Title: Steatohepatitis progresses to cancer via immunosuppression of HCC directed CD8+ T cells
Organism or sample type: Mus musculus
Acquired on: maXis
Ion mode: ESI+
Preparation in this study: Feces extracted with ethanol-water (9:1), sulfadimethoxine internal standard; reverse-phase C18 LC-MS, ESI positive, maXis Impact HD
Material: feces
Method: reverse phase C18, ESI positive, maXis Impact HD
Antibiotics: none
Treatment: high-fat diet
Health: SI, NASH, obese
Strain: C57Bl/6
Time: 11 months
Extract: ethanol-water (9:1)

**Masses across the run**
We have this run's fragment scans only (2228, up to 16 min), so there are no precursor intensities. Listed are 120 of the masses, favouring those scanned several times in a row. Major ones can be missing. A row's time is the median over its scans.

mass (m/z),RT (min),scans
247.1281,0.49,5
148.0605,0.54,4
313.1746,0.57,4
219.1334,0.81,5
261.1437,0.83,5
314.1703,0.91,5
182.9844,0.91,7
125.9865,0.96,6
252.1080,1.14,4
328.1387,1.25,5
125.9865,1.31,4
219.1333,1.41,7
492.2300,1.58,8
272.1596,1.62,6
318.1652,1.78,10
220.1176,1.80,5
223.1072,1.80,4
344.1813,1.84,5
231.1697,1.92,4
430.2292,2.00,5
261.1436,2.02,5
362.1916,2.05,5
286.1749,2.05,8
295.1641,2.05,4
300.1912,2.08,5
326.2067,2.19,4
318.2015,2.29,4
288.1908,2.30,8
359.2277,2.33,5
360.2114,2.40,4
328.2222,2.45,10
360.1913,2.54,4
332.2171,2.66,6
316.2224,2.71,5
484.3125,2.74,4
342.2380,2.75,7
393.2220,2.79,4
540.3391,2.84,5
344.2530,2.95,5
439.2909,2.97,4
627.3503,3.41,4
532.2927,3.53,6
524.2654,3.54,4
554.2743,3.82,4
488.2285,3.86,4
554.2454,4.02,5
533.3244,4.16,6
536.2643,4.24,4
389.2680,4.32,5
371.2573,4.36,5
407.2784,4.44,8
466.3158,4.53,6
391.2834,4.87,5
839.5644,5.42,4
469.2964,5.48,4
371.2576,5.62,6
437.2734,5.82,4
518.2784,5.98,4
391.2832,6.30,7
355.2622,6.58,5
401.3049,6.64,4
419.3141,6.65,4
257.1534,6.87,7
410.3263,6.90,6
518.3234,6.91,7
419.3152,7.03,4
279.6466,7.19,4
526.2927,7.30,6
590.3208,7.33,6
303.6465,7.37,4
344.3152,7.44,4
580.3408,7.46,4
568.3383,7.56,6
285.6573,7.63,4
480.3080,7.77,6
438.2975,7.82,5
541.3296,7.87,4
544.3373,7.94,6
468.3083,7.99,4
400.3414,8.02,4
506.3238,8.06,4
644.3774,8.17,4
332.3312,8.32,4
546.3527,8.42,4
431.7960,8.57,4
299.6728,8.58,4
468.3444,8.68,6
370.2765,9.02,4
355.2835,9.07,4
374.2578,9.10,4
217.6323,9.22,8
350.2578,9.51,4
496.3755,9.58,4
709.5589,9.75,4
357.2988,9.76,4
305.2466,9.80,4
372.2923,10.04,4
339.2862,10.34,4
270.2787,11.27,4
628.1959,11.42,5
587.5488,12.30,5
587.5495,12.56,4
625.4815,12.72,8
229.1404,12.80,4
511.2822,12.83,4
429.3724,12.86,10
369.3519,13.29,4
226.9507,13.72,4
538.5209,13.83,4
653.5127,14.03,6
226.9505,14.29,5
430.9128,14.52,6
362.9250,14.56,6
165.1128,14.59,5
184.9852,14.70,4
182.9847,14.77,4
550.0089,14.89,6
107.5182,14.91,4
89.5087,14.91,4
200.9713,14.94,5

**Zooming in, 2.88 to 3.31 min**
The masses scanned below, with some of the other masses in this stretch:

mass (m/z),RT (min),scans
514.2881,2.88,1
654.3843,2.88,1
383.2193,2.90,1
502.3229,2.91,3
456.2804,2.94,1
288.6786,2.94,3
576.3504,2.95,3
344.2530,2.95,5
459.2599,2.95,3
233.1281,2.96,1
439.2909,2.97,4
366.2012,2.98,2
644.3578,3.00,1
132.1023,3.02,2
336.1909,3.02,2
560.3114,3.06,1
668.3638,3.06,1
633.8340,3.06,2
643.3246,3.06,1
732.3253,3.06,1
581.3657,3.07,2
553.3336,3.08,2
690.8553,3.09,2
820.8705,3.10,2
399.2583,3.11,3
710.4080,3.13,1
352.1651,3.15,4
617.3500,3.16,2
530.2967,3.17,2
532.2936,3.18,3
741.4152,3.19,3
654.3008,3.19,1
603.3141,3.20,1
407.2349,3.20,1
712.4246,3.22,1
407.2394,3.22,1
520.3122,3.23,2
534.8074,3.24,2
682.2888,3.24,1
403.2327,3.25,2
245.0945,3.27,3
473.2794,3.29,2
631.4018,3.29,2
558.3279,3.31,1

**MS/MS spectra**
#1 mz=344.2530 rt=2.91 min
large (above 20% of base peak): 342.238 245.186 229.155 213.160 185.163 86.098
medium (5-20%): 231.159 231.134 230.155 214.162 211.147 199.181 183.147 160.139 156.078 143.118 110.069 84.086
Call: Ion C17H34N3O4+, likely [M+H]+ of C17H33N3O4; structure open. (p = 0.95).
Fragment ions: 86.098: C5H12N+ | 143.118: C7H15N2O+ | 156.078: C6H10N3O2+ | 199.181: C11H23N2O+ | 213.160: C11H21N2O2+ | 229.155: C11H21N2O3+ | 231.134: C10H19N2O4+ | 231.159: C12H23O4+ | 245.186: C12H25N2O3+

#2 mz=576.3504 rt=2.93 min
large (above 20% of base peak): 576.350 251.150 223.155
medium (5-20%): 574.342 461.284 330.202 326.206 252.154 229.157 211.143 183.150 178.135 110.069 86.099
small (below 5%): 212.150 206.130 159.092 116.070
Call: Ion C28H46N7O6+, likely [M+H]+ of C28H45N7O6; structure open. (p = 0.96). Class: Polypeptides.
Fragment ions: 159.092: C10H11N2+ | 178.135: C10H16N3+ | 183.150: C10H19N2O+ | 206.130: C11H16N3O+ | 223.155: C10H23O5+ | 229.157: C14H19N3+• | 326.206: C14H26N6O3+• | 330.202: C15H28N3O5+ | 576.350: C28H46N7O6+ precursor

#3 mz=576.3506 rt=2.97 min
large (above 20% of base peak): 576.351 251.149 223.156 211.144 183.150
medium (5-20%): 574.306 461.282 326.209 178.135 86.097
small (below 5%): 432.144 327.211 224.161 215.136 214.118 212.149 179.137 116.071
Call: Ion C28H46N7O6+, likely [M+H]+ of C28H45N7O6; structure open. (p = 0.95). Class: Polypeptides.
Ranked candidates for C28H45N7O6 [M+H]+: CC(C)CC(NC(=O)C1CCCN1C(=O)C(CC(C)C)NC(=O)C(N)Cc1cnc[nH]1)C(=O)N1CCCC1C(=O)O (0.13) | CCC(C)C(NC(=O)C1CCCN1C(=O)C(NC(=O)C(N)Cc1cnc[nH]1)C(C)CC)C(=O)N1CCCC1C(=O)O (in silico) (0.04) | CCC(C)C(NC(=O)C(N)Cc1cnc[nH]1)C(=O)N1CCCC1C(=O)NC(CC(C)C)C(=O)N1CCCC1C(=O)O (in silico) (0.03) | other (0.80)
Fragment ions: 86.097: C5H12N+ | 116.071: C5H10NO2+ | 178.135: C12H18O+• | 183.150: C10H19N2O+ | 211.144: C11H19N2O2+ | 214.118: C9H16N3O3+ | 223.156: C11H19N4O+ | 251.149: C11H23O6+ | 576.351: C28H46N7O6+ precursor

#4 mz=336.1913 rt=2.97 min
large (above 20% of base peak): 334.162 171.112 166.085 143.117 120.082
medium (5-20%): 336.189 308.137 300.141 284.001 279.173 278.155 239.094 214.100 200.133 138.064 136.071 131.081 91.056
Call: Tentative composition C17H26N3O4+.

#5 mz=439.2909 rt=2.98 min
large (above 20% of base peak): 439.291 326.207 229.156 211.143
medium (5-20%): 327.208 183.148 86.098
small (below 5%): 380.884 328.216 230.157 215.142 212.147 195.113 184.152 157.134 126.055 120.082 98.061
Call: Ion C22H39N4O5+, likely [M+H]+ of C22H38N4O5; structure open. (p = 0.97). Class: Polypeptides.
Ranked candidates for C22H38N4O5 [M+H]+: CC(C)CC(N)C(=O)N1CCCC1C(=O)N1CCCC1C(=O)NC(CC(C)C)C(=O)O (0.09) | CCC(C)C(N)C(=O)N1CCCC1C(=O)N1CCCC1C(=O)NC(CC(C)C)C(=O)O (in silico) (0.07) | CCC(C)C(NC(=O)C1CCCN1C(=O)C1CCCN1C(=O)C(N)CC(C)C)C(=O)O (in silico) (0.04) | CCC(C)C(N)C(=O)N1CCCC1C(=O)N1CCCC1C(=O)NC(C(=O)O)C(C)CC (in silico) (0.04) | other (0.76)
Fragment ions: 98.061: C5H8NO+ | 126.055: C6H8NO2+ | 157.134: C8H17N2O+ | 229.156: C11H21N2O3+ | 326.207: C16H28N3O4+ | 439.291: C22H39N4O5+ precursor

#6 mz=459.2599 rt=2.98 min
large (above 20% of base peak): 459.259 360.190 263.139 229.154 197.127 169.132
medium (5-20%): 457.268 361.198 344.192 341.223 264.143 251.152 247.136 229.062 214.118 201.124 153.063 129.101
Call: Tentative composition C24H35N4O5+.

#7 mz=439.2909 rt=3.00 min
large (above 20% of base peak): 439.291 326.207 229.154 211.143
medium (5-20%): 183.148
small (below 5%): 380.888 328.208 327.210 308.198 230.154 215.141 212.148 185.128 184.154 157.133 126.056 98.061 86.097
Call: Ion C22H39N4O5+, likely [M+H]+ of C22H38N4O5; structure open. (p = 0.97). Class: Polypeptides.
Ranked candidates for C22H38N4O5 [M+H]+: CC(C)CC(N)C(=O)N1CCCC1C(=O)N1CCCC1C(=O)NC(CC(C)C)C(=O)O (0.09) | CCC(C)C(N)C(=O)N1CCCC1C(=O)N1CCCC1C(=O)NC(CC(C)C)C(=O)O (in silico) (0.07) | CCC(C)C(NC(=O)C1CCCN1C(=O)C1CCCN1C(=O)C(N)CC(C)C)C(=O)O (in silico) (0.04) | CCC(C)C(N)C(=O)N1CCCC1C(=O)N1CCCC1C(=O)NC(C(=O)O)C(C)CC (in silico) (0.04) | other (0.76)
Fragment ions: 86.097: C5H12N+ | 98.061: C5H8NO+ | 185.128: C9H17N2O2+ | 229.154: C11H21N2O3+ | 230.154: C15H20NO+ | 308.198: C16H26N3O3+ | 326.207: C16H28N3O4+ | 439.291: C22H39N4O5+ precursor

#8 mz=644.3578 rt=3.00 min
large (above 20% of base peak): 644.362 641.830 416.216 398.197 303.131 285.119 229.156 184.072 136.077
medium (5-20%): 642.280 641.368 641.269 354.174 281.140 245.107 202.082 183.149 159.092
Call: Low-mass fragments fit 159.092 C10H11N2+. Often a marker: 159.092 (tryptophan immonium); isomers are possible.

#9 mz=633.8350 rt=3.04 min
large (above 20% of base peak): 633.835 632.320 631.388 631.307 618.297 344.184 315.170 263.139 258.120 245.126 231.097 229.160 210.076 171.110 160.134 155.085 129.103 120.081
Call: Low-mass fragments fit 160.134 C8H18NO2+, 129.103 C6H13N2O+, 120.081 C8H10N+. Often a marker: 120.081 (phenylalanine immonium); isomers are possible.

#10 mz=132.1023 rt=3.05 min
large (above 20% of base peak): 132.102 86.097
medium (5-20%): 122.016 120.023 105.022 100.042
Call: Ion C6H14NO2+, likely [M+H]+ of C6H13NO2; structure open. This scan alone may not settle the call. (p = 0.83).
Ranked candidates for C6H13NO2 [M+H]+: Isoleucine, CCC(C)C(N)C(=O)O (0.24) | Leucine, CC(C)CC(N)C(=O)O (0.04) | other (0.72)
Fragment ions: 86.097: C5H12N+ | 132.102: C6H14NO2+ precursor

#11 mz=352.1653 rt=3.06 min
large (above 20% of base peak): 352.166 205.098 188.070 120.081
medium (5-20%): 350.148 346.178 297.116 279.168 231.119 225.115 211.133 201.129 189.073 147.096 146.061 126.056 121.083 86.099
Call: [M+H]+ of C20H21N3O3; probably H-phe-trp-oh, NC(Cc1ccccc1)C(=O)NC(Cc1c[nH]c2ccccc12)C(=O)O or a near isomer. (p = 0.75). Class: Carboxylic acids and derivatives.
Ranked candidates for C20H21N3O3 [M+H]+: H-phe-trp-oh, NC(Cc1ccccc1)C(=O)NC(Cc1c[nH]c2ccccc12)C(=O)O (0.43) | other (0.57)
Fragment ions: 120.081: C8H10N+ | 188.070: C11H10NO2+ | 205.098: C11H13N2O2+ | 352.166: C20H22N3O3+ precursor

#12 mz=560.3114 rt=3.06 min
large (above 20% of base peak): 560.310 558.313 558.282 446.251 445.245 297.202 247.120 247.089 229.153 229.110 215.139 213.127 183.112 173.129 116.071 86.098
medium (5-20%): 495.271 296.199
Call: Low-mass fragments fit 173.129 C8H17N2O2+, 116.071 C5H10NO2+.

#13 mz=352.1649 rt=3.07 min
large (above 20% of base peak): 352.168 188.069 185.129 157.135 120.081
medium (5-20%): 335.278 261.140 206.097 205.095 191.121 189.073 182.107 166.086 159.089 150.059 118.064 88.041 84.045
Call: Tentatively H-phe-trp-oh, NC(Cc1ccccc1)C(=O)NC(Cc1c[nH]c2ccccc12)C(=O)O or a related isomer (C20H21N3O3, [M+H]+).

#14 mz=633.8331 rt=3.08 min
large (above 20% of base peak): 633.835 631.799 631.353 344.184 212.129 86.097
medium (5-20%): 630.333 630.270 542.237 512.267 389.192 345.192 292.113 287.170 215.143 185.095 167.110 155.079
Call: Low-mass fragments fit 86.097 C5H12N+. Often a marker: 86.097 (leucine or isoleucine immonium); isomers are possible.

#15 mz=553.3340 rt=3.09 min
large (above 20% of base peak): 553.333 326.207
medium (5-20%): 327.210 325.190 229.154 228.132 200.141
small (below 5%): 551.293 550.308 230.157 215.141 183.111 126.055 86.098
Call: Tentatively CCC(C)C(NC(=O)C(N)CC(N)=O)C(=O)N1CCCC1C(=O)N1CCCC1C(=O)NC(CC(C)C)C(=O)O or a related isomer (C26H44N6O7, [M+H]+). (p = 0.52). Class: Polypeptides.
Fragment ions: 326.207: C16H28N3O4+ | 553.333: C26H45N6O7+ precursor

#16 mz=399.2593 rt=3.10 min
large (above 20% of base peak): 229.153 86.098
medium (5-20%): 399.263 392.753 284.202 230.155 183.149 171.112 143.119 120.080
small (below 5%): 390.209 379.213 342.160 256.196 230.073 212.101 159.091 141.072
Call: Ion C19H35N4O5+, likely [M+H]+ of C19H34N4O5; structure open.

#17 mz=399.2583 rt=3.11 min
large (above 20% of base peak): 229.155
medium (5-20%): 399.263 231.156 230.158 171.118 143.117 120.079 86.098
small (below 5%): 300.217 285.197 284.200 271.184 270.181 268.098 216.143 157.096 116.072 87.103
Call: Tentative composition C19H35N4O5+. This scan alone may not settle the call. (p = 0.65).
Fragment ions: 171.118: C13H15+ | 229.155: C11H21N2O3+ | 270.181: C13H24N3O3+ | 399.263: C19H35N4O5+ precursor

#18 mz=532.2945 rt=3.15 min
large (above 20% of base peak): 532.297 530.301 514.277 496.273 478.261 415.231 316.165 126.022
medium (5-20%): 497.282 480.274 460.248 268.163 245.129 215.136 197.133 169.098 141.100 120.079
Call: Not annotated.

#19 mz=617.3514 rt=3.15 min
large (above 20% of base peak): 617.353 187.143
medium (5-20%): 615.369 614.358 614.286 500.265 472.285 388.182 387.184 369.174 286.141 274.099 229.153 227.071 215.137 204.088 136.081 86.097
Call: Low-mass fragments fit 86.097 C5H12N+. Often a marker: 86.097 (leucine or isoleucine immonium); isomers are possible.

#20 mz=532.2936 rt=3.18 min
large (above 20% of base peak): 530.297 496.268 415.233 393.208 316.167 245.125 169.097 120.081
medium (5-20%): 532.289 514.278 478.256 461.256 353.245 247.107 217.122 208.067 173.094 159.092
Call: Ion formula C26H46NO8S+; adduct and structure open. This scan alone may not settle the call.

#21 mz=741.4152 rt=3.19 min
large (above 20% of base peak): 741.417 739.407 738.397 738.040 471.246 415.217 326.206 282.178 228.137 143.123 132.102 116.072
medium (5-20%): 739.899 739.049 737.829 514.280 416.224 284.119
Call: Low-mass fragments fit 132.102 C6H14NO2+.

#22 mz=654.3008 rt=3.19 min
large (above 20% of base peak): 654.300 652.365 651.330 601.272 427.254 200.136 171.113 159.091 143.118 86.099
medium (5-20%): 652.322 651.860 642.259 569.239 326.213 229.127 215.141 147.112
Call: Low-mass fragments fit 171.113 C8H15N2O2+, 159.091 C10H11N2+, 143.118 C7H15N2O+. Often a marker: 159.091 (tryptophan immonium); isomers are possible.

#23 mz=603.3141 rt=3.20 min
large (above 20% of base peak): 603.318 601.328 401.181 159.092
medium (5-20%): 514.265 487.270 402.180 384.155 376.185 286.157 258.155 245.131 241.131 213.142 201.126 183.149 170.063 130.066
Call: Low-mass fragments fit 159.092 C10H11N2+. Often a marker: 159.092 (tryptophan immonium); isomers are possible.

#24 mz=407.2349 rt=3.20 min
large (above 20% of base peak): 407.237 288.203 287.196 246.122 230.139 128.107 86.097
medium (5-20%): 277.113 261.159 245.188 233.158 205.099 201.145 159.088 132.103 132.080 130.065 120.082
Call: Low-mass fragments fit 132.080 C9H10N+, 130.065 C9H8N+, 128.107 C7H14NO+, 120.082 C8H10N+, 86.097 C5H12N+. Often a marker: 86.097 (leucine or isoleucine immonium); isomers are possible.

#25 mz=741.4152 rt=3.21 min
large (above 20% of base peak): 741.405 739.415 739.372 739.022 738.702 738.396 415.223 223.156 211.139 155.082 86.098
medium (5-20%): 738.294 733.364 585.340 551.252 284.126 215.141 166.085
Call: Low-mass fragments fit 155.082 C7H11N2O2+.

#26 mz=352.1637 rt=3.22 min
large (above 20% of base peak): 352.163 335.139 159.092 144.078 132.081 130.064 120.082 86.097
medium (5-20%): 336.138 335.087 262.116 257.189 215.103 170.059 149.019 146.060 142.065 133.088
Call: Tentatively Trp-Phe, NC(Cc1c[nH]c2ccccc12)C(=O)NC(Cc1ccccc1)C(=O)O or a related isomer (C20H21N3O3, [M+H]+). This scan alone may not settle the call. (p = 0.52).
Ranked candidates for C20H21N3O3 [M+H]+: Trp-Phe, NC(Cc1c[nH]c2ccccc12)C(=O)NC(Cc1ccccc1)C(=O)O (0.16) | H-phe-trp-oh, NC(Cc1ccccc1)C(=O)NC(Cc1c[nH]c2ccccc12)C(=O)O (0.06) | other (0.78)
Fragment ions: 86.097: C5H12N+ | 120.082: C8H10N+ | 132.081: C9H10N+ | 142.065: C10H8N+ | 144.078: C5H10N3O2+ | 146.060: C9H8NO+ | 159.092: C10H11N2+ | 335.139: C20H19N2O3+ | 352.163: C20H22N3O3+ precursor

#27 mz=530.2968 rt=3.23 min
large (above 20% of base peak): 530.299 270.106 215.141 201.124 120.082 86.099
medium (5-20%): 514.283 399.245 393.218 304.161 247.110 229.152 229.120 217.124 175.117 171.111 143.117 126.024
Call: Tentative composition C27H40N5O6+. This scan alone may not settle the call.

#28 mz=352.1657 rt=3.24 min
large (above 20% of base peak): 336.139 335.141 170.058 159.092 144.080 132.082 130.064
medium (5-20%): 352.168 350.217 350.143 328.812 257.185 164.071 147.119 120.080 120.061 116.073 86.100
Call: Tentatively Trp-Phe, NC(Cc1c[nH]c2ccccc12)C(=O)NC(Cc1ccccc1)C(=O)O or a related isomer (C20H21N3O3, [M+H]+).

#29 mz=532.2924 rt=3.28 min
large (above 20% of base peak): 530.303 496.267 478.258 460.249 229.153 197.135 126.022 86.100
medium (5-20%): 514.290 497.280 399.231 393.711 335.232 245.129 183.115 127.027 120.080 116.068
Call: Tentative composition C26H46NO8S+.

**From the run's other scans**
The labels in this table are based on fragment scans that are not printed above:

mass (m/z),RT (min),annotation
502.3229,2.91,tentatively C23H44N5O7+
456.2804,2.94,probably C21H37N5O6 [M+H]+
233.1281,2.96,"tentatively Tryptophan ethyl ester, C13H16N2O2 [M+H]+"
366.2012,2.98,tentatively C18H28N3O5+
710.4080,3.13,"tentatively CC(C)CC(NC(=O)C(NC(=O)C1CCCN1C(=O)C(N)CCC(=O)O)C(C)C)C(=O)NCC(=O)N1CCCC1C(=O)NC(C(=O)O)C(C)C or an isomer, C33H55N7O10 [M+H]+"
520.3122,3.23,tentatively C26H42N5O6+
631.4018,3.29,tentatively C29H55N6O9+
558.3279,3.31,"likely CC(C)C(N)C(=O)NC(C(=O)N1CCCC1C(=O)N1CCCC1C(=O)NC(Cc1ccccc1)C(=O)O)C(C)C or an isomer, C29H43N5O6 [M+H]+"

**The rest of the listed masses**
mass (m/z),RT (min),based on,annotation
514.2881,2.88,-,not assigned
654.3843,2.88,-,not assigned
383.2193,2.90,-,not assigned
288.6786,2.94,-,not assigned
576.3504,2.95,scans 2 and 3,probably C28H45N7O6 [M+H]+
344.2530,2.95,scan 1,probably C17H33N3O4 [M+H]+
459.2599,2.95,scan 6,tentatively C24H35N4O5+
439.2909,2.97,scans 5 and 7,probably C22H38N4O5 [M+H]+
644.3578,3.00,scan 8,not assigned
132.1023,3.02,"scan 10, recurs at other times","probably C6H13NO2 [M+H]+ (perhaps background, or a peak's tail)"
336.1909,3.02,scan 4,tentatively C17H26N3O4+
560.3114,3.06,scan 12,not assigned
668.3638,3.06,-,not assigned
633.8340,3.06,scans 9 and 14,not assigned
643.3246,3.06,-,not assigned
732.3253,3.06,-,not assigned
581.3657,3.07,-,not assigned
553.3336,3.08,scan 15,"tentatively CCC(C)C(NC(=O)C(N)CC(N)=O)C(=O)N1CCCC1C(=O)N1CCCC1C(=O)NC(CC(C)C)C(=O)O or an isomer, C26H44N6O7 [M+H]+"
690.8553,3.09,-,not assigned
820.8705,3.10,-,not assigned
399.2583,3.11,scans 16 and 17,probably C19H34N4O5 [M+H]+
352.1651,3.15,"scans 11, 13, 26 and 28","likely H-phe-trp-oh or an isomer, C20H21N3O3 [M+H]+"
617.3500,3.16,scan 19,not assigned
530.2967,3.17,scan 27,tentatively C27H40N5O6+
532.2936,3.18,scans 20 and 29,probably C26H46NO8S+
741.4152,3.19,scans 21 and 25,not assigned
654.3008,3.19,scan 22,not assigned
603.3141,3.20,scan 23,not assigned
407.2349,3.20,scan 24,not assigned
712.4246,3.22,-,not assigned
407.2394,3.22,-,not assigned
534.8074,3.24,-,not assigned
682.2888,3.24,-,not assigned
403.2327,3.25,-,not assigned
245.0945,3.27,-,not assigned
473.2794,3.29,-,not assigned